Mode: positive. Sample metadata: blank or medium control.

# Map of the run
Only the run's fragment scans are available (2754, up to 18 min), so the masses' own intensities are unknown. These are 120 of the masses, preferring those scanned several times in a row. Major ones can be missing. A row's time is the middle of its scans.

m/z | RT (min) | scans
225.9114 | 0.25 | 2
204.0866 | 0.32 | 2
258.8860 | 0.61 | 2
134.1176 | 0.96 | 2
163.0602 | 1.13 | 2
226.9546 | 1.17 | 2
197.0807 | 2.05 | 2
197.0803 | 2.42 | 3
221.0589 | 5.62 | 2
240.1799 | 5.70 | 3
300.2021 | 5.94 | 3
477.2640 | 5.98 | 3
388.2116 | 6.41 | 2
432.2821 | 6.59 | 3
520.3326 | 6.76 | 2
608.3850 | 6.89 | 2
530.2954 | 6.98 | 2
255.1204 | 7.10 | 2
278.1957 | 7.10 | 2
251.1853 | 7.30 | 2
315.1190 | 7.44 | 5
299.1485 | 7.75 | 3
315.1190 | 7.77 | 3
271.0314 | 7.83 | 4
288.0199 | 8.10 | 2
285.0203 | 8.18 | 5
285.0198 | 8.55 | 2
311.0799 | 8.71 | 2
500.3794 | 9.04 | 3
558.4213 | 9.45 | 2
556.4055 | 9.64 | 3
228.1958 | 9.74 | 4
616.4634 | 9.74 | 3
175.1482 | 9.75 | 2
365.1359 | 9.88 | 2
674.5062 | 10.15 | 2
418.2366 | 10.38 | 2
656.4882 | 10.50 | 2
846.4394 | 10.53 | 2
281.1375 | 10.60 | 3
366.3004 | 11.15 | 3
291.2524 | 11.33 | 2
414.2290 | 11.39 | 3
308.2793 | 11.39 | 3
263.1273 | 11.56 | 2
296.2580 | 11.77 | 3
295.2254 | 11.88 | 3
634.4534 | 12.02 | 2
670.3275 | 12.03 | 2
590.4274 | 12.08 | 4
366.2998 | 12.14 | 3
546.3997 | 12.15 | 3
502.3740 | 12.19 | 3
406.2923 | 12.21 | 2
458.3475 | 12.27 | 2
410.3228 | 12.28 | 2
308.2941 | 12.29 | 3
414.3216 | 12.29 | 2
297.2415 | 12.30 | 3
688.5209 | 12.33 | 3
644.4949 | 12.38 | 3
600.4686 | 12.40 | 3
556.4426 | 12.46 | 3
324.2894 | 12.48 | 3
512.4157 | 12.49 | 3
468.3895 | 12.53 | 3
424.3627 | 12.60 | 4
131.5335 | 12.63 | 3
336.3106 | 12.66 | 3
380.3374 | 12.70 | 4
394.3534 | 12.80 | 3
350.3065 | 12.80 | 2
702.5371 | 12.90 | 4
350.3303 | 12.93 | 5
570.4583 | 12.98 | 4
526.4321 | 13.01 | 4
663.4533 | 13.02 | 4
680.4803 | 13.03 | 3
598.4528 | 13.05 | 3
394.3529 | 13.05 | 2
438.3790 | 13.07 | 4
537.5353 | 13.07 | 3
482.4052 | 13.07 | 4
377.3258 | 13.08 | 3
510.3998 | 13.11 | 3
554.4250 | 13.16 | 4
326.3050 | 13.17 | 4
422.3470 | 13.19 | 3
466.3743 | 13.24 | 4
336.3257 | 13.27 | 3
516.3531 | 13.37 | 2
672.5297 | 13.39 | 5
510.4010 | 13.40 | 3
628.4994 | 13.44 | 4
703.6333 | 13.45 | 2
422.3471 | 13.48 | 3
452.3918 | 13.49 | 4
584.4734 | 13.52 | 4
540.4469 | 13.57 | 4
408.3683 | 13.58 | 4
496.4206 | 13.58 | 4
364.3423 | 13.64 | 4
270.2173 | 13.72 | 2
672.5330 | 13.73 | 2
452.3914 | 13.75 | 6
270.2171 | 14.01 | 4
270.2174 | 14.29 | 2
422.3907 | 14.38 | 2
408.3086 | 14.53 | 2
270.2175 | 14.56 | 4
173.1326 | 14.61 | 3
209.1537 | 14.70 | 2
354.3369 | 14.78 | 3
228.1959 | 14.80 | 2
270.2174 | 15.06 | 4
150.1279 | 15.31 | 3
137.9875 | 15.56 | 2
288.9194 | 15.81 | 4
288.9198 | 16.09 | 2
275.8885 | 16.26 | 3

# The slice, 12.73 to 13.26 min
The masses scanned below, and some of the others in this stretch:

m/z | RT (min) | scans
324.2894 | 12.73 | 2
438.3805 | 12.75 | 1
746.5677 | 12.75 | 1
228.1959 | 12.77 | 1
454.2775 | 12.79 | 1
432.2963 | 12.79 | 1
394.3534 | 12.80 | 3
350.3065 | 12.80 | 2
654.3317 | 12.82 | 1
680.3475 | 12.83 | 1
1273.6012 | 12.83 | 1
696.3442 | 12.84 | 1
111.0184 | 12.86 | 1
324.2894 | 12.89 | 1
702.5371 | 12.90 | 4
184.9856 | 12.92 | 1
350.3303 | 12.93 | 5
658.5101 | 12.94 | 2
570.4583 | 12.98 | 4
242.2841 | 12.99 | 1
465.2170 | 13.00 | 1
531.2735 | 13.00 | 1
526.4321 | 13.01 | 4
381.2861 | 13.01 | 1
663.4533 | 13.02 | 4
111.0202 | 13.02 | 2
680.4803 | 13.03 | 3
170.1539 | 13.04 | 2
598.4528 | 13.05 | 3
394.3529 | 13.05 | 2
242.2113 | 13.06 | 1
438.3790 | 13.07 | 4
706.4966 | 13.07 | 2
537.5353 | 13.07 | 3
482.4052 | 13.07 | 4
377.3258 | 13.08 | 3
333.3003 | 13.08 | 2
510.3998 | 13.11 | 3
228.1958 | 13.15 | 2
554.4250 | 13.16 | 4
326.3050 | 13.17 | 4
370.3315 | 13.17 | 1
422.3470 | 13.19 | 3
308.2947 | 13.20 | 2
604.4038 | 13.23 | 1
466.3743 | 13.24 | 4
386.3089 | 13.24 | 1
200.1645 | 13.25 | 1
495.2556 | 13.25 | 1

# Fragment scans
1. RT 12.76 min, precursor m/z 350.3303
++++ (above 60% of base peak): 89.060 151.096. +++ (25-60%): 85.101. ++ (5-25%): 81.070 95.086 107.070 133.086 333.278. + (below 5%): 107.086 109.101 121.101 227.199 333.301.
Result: Unknown.

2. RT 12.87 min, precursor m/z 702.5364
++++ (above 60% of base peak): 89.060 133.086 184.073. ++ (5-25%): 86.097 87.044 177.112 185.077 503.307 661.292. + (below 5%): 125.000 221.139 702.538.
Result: Unknown.

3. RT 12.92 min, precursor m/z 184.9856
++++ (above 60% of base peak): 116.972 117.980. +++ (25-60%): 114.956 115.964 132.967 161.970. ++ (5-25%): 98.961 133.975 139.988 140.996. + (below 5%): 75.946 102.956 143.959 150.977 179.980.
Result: Reads as inorganic or metal-containing ion. (p = 0.80)

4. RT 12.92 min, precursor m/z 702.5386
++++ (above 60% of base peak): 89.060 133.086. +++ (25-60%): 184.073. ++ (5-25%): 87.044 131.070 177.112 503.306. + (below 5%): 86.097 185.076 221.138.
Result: No annotation.

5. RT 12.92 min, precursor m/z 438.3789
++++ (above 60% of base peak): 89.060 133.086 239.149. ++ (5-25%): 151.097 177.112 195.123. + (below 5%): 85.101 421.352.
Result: Likely formula C23H48O6 ([M+NH4]+, ion C23H52NO6+). (p = 0.89).
Peak assignments: 239.149 C10H23O6+; 195.123 C8H19O5+; 151.097 C6H15O4+
Structure candidates for C23H48O6 [M+NH4]+, most likely first: 2-[2-[2-[2-(2-tridecoxyethoxy)ethoxy]ethoxy]ethoxy]ethanol, CCCCCCCCCCCCCOCCOCCOCCOCCOCCO (0.20); CCCCCCCCCCCC(C)OCCOCCOCCOCCOCCO (in silico) (0.11); other (0.69)

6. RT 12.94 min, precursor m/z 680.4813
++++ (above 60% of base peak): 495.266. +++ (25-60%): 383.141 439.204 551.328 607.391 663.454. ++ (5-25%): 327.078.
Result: [M+NH4]+ of C42H63O4P, probably Tris(2,4-di-tert-butylphenyl)phosphate, CC(C)(C)c1ccc(OP(=O)(Oc2ccc(C(C)(C)C)cc2C(C)(C)C)Oc2ccc(C(C)(C)C)cc2C(C)(C)C)c(C(C)(C)C)c1. (p = 0.84).
Peak assignments: 663.454 C42H64O4P+; 607.391 C38H56O4P+; 551.328 C34H48O4P+; 495.266 C30H40O4P+; 439.204 C26H32O4P+; 383.141 C22H24O4P+; 327.078 C18H16O4P+
Structure candidates for C42H63O4P [M+NH4]+, most likely first: Tris(2,4-di-tert-butylphenyl)phosphate, CC(C)(C)c1ccc(OP(=O)(Oc2ccc(C(C)(C)C)cc2C(C)(C)C)Oc2ccc(C(C)(C)C)cc2C(C)(C)C)c(C(C)(C)C)c1 (0.84); other (0.16)

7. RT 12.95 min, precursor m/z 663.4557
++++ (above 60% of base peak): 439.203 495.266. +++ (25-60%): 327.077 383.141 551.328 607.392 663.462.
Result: Appears at about the same time as scan 6, and the two masses fit one molecule, C42H63O4P, as [M+NH4]+ there and [M+H]+ here. C42H63O4P, seen as [M+H]+. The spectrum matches Tris(2,4-di-tert-butylphenyl)phosphate, CC(C)(C)c1ccc(OP(=O)(Oc2ccc(C(C)(C)C)cc2C(C)(C)C)Oc2ccc(C(C)(C)C)cc2C(C)(C)C)c(C(C)(C)C)c1 (MSI level 2). A positional isomer or stereoisomer could give the same spectrum.
Peak assignments: 607.392 C38H56O4P+; 551.328 C34H48O4P+; 495.266 C30H40O4P+; 439.203 C26H32O4P+; 383.141 C22H24O4P+

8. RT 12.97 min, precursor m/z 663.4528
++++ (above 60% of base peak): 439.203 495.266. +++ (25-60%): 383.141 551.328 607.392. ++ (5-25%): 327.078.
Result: Elutes with scan 6, and the two masses fit one molecule, C42H63O4P, as [M+NH4]+ there and [M+H]+ here. Tris(2,4-di-tert-butylphenyl)phosphate, C42H63O4P, [M+H]+, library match (level 2). SMILES CC(C)(C)c1ccc(OP(=O)(Oc2ccc(C(C)(C)C)cc2C(C)(C)C)Oc2ccc(C(C)(C)C)cc2C(C)(C)C)c(C(C)(C)C)c1 Isomers are not excluded.
Peak assignments: 607.392 C38H56O4P+; 551.328 C34H48O4P+; 495.266 C30H40O4P+; 439.203 C26H32O4P+; 383.141 C22H24O4P+

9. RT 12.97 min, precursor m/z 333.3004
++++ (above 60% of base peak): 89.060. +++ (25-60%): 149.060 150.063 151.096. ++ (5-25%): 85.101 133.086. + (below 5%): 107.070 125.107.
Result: Likely formula C19H40O4 ([M+H]+, ion C19H41O4+). (p = 0.95).
Peak assignments: 151.096 C6H15O4+; 85.101 C6H13+
Structure candidates for C19H40O4 [M+H]+, most likely first: 2-[2-(2-tridecoxyethoxy)ethoxy]ethanol, CCCCCCCCCCCCCOCCOCCOCCO (0.51); other (0.49)

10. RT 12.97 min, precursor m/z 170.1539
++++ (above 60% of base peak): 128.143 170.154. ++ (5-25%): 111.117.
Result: Likely formula C10H19NO ([M+H]+, ion C10H20NO+). (p = 0.92).
Peak assignments: 170.154 C10H20NO+ precursor; 128.143 C8H18N+; 111.117 C8H15+

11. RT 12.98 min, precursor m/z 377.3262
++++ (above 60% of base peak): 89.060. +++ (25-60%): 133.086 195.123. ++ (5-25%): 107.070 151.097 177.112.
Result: Likely formula C21H44O5 ([M+H]+, ion C21H45O5+). (p = 0.98). Likely class: Organooxygen compounds.
Peak assignments: 195.123 C8H19O5+; 151.097 C6H15O4+; 107.070 C4H11O3+
Structure candidates for C21H44O5 [M+H]+, most likely first: 2-[2-[2-(2-tridecoxyethoxy)ethoxy]ethoxy]ethanol, CCCCCCCCCCCCCOCCOCCOCCOCCO (0.46); 2-[2-[2-[2-(11-methyldodecoxy)ethoxy]ethoxy]ethoxy]ethanol, CC(C)CCCCCCCCCCOCCOCCOCCOCCO (0.03); other (0.51)

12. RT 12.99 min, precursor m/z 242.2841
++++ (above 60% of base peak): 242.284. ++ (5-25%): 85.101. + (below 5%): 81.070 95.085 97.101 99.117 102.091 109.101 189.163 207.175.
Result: Composition C16H36N+; not identified further. (p = 1.00).
Peak assignments: 242.284 C16H36N+ precursor; 99.117 C7H15+; 97.101 C7H13+; 85.101 C6H13+

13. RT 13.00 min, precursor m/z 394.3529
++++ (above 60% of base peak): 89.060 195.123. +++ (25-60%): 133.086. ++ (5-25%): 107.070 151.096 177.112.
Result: Comes out with scan 11, and together they fit one molecule, C21H44O5, as [M+H]+ there and [M+NH4]+ here. That would make the ion C21H48NO5+.
Peak assignments: 195.123 C8H19O5+; 151.096 C6H15O4+; 107.070 C4H11O3+
Structure candidates for C21H44O5 [M+NH4]+, most likely first: 2-[2-[2-(2-tridecoxyethoxy)ethoxy]ethoxy]ethanol, CCCCCCCCCCCCCOCCOCCOCCOCCO (0.13); 2-[2-[2-(2-tridecan-7-yloxyethoxy)ethoxy]ethoxy]ethanol, CCCCCCC(CCCCCC)OCCOCCOCCOCCO (0.06); CCCCCCCCCCCC(C)OCCOCCOCCOCCO (in silico) (0.04); other (0.77)

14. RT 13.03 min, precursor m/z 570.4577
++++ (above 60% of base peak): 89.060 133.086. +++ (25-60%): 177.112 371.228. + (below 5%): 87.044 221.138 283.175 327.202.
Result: Likely formula C29H60O9 ([M+NH4]+, ion C29H64NO9+). (p = 0.96).
Peak assignments: 371.228 C16H35O9+; 283.175 C12H27O7+; 177.112 C8H17O4+; 133.086 C6H13O3+; 89.060 C4H9O2+; 87.044 C4H7O2+
Structure candidates for C29H60O9 [M+NH4]+, most likely first: CCCCCCCCCCCC(C)OCCOCCOCCOCCOCCOCCOCCOCCO (0.26); CCCCCCCCCCCCCOCCOCCOCCOCCOCCOCCOCCOCCO (0.14); CCCCCCCCCCC(CC)OCCOCCOCCOCCOCCOCCOCCOCCO (in silico) (0.04); CCCCCCC(CCCCCC)OCCOCCOCCOCCOCCOCCOCCOCCO (in silico) (0.03); other (0.53)

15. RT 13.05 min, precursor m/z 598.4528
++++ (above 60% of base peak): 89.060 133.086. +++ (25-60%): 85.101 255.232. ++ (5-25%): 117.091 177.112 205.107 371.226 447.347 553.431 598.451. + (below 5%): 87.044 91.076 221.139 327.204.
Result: Likely formula C30H60O10 ([M+NH4]+, ion C30H64NO10+). (p = 0.96). Likely class: Carboxylic acids and derivatives.
Peak assignments: 598.451 C30H64NO10+ precursor; 553.431 C29H61O9+; 371.226 C16H35O9+; 255.232 C16H31O2+; 221.139 C10H21O5+; 205.107 C9H17O5+; 177.112 C8H17O4+; 133.086 C6H13O3+; 117.091 C6H13O2+; 89.060 C4H9O2+; 87.044 C4H7O2+; 85.101 C6H13+
Structure candidates for C30H60O10 [M+NH4]+, most likely first: CCCCCCCCCCCCCC(=O)OCCOCCOCCOCCOCCOCCOCCOCCO (0.22); other (0.78)

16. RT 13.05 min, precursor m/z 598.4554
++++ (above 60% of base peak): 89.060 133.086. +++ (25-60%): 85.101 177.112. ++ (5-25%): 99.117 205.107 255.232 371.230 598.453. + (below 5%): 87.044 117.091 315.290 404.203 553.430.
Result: Likely formula C30H60O10 ([M+NH4]+, ion C30H64NO10+). (p = 0.96).
Peak assignments: 598.453 C30H64NO10+ precursor; 553.430 C29H61O9+; 371.230 C16H35O9+; 255.232 C16H31O2+; 205.107 C9H17O5+; 177.112 C8H17O4+; 133.086 C6H13O3+; 99.117 C7H15+; 89.060 C4H9O2+; 85.101 C6H13+
Structure candidates for C30H60O10 [M+NH4]+, most likely first: CCCCCCCCCCCCCC(=O)OCCOCCOCCOCCOCCOCCOCCOCCO (0.22); other (0.78)

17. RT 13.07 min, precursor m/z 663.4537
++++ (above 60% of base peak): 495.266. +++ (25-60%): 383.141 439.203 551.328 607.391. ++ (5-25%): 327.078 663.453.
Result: Elutes with scan 6, and together they fit one molecule, C42H63O4P, as [M+NH4]+ there and [M+H]+ here. Level 2: Tris(2,4-di-tert-butylphenyl)phosphate | C42H63O4P | [M+H]+ | CC(C)(C)c1cc(C(C)(C)C)ccc1OP(=O)(Oc1ccc(C(C)(C)C)cc1C(C)(C)C)Oc1ccc(C(C)(C)C)cc1C(C)(C)C Regioisomers cannot be ruled out by MS2.
Peak assignments: 663.453 C42H64O4P+ precursor; 607.391 C38H56O4P+; 551.328 C34H48O4P+; 495.266 C30H40O4P+; 439.203 C26H32O4P+; 383.141 C22H24O4P+

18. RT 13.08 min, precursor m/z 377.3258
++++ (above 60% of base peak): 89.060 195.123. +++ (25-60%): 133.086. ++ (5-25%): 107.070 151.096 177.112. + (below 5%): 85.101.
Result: Likely formula C21H44O5 ([M+H]+, ion C21H45O5+). (p = 0.98).
Peak assignments: 195.123 C8H19O5+; 151.096 C6H15O4+; 107.070 C4H11O3+
Structure candidates for C21H44O5 [M+H]+, most likely first: 2-[2-[2-(2-tridecoxyethoxy)ethoxy]ethoxy]ethanol, CCCCCCCCCCCCCOCCOCCOCCOCCO (0.46); 2-[2-[2-[2-(11-methyldodecoxy)ethoxy]ethoxy]ethoxy]ethanol, CC(C)CCCCCCCCCCOCCOCCOCCOCCO (0.03); other (0.51)

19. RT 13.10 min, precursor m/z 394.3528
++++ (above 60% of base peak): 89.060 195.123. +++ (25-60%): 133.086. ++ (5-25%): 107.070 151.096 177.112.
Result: Comes out with scan 11, and together they fit one molecule, C21H44O5, as [M+H]+ there and [M+NH4]+ here. The ion is then C21H48NO5+.
Peak assignments: 195.123 C8H19O5+; 151.096 C6H15O4+; 107.070 C4H11O3+
Structure candidates for C21H44O5 [M+NH4]+, most likely first: 2-[2-[2-(2-tridecoxyethoxy)ethoxy]ethoxy]ethanol, CCCCCCCCCCCCCOCCOCCOCCOCCO (0.13); 2-[2-[2-(2-tridecan-7-yloxyethoxy)ethoxy]ethoxy]ethanol, CCCCCCC(CCCCCC)OCCOCCOCCOCCO (0.06); CCCCCCCCCCCC(C)OCCOCCOCCOCCO (in silico) (0.04); other (0.77)

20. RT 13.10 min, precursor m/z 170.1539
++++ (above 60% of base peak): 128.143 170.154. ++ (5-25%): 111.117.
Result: Likely formula C10H19NO ([M+H]+, ion C10H20NO+). (p = 0.92).
Peak assignments: 170.154 C10H20NO+ precursor; 128.143 C8H18N+; 111.117 C8H15+

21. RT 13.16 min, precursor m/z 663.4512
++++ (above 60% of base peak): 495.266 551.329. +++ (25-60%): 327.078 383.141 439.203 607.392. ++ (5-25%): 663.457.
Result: This mass peaks at the same time as that of scan 6, and the two masses fit one molecule, C42H63O4P, as [M+NH4]+ there and [M+H]+ here. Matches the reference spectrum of Tris(2,4-di-tert-butylphenyl)phosphate. Formula C42H63O4P, ion [M+H]+, structure c1(OP(=O)(Oc2ccc(C(C)(C)C)cc2C(C)(C)C)Oc2ccc(C(C)(C)C)cc2C(C)(C)C)ccc(C(C)(C)C)cc1C(C)(C)C.
Peak assignments: 663.457 C42H64O4P+ precursor; 607.392 C38H56O4P+; 551.329 C34H48O4P+; 495.266 C30H40O4P+; 439.203 C26H32O4P+; 383.141 C22H24O4P+

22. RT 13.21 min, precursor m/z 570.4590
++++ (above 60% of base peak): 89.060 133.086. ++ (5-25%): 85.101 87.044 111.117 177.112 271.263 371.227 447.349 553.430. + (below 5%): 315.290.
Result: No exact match. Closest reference: Polidocanol, CCCCCCCCCCCCOCCOCCOCCOCCOCCOCCOCCOCCOCCO ([M+NH4]+ 600.4681), shifted by -30.0106 (-CH2O). So [M+NH4]+ of C29H60O9. The formula is firmer than the structure.
Peak assignments: 553.430 C29H61O9+; 371.227 C16H35O9+; 271.263 C17H35O2+; 177.112 C8H17O4+; 133.086 C6H13O3+; 111.117 C8H15+; 89.060 C4H9O2+; 87.044 C4H7O2+; 85.101 C6H13+

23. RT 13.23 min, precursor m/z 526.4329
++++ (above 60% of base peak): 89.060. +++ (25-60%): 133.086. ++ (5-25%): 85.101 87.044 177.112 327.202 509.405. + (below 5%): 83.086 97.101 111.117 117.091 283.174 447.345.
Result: Likely formula C27H56O8 ([M+NH4]+, ion C27H60NO8+). (p = 0.96).
Peak assignments: 509.405 C27H57O8+; 327.202 C14H31O8+; 87.044 C4H7O2+; 85.101 C6H13+
Structure candidates for C27H56O8 [M+NH4]+, most likely first: CCCCCCCCCCCCCOCCOCCOCCOCCOCCOCCOCCO (0.19); CCCCCCCCCCCC(C)OCCOCCOCCOCCOCCOCCOCCO (in silico) (0.10); other (0.71)

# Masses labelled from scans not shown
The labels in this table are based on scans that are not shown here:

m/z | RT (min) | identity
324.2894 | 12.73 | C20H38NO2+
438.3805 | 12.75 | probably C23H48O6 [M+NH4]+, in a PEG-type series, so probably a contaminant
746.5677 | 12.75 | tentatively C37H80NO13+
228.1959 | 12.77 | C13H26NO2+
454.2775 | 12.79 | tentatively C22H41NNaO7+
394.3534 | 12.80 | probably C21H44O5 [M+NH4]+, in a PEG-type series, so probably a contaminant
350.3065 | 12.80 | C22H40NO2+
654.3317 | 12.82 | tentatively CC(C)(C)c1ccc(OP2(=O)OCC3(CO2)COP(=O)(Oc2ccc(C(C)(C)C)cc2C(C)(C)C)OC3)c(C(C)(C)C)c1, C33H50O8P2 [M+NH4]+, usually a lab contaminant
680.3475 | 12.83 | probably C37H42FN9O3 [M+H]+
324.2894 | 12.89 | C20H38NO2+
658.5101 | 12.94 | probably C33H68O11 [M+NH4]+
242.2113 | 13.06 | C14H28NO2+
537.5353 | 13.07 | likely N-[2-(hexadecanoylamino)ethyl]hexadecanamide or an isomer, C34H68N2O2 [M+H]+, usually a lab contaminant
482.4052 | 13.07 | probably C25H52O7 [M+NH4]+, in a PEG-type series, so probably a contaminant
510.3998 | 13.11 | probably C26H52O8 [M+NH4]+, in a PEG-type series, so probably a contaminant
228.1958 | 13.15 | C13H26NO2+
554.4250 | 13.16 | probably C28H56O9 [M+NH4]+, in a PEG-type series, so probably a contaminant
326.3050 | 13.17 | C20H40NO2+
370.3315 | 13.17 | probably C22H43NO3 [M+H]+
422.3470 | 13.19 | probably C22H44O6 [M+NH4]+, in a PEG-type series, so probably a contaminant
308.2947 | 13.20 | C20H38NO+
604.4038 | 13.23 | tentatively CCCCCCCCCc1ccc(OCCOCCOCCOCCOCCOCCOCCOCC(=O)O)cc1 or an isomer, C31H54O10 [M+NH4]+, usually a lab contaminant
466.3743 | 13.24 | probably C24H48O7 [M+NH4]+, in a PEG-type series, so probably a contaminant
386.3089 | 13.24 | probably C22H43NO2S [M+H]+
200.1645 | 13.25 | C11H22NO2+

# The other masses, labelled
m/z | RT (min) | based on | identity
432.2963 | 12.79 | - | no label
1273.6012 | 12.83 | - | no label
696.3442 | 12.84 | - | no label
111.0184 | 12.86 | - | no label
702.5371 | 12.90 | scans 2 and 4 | no label
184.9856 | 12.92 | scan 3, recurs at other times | probably an inorganic or metal-containing ion (perhaps background, or a peak's tail)
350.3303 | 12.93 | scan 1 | no label
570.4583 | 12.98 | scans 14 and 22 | probably C29H60O9 [M+NH4]+, in a PEG-type series, so probably a contaminant
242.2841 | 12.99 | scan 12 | C16H36N+
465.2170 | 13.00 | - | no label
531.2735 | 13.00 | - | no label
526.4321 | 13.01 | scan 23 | probably C27H56O8 [M+NH4]+, in a PEG-type series, so probably a contaminant
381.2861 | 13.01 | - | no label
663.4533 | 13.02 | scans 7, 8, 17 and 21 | putatively Tris(2,4-di-tert-butylphenyl)phosphate, C42H63O4P [M+H]+, usually a lab contaminant
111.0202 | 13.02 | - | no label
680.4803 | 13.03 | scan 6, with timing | probably [M+NH4]+ of the molecule that gives 663.4533 (putatively Tris(2,4-di-tert-butylphenyl)phosphate), usually a lab contaminant
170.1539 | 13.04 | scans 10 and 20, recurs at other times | probably C10H19NO [M+H]+ (perhaps background, or a peak's tail)
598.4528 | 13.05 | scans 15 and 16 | probably C30H60O10 [M+NH4]+, in a PEG-type series, so probably a contaminant
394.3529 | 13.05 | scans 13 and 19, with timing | probably [M+NH4]+ of the molecule that gives 377.3258 (C21H44O5)
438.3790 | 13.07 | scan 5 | probably C23H48O6 [M+NH4]+, in a PEG-type series, so probably a contaminant
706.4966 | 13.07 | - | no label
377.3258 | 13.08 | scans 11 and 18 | probably C21H44O5 [M+H]+
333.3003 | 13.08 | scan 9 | probably C19H40O4 [M+H]+
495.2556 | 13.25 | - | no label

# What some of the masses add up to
- At 13.02 min, 2 masses probably come from one molecule, putatively Tris(2,4-di-tert-butylphenyl)phosphate (C42H63O4P), usually a lab contaminant: 663.4533 [M+H]+ and 680.4803 [M+NH4]+.
- At 13.08 min, 2 masses probably come from one molecule, C21H44O5: 377.3258 [M+H]+ and 394.3529 [M+NH4]+.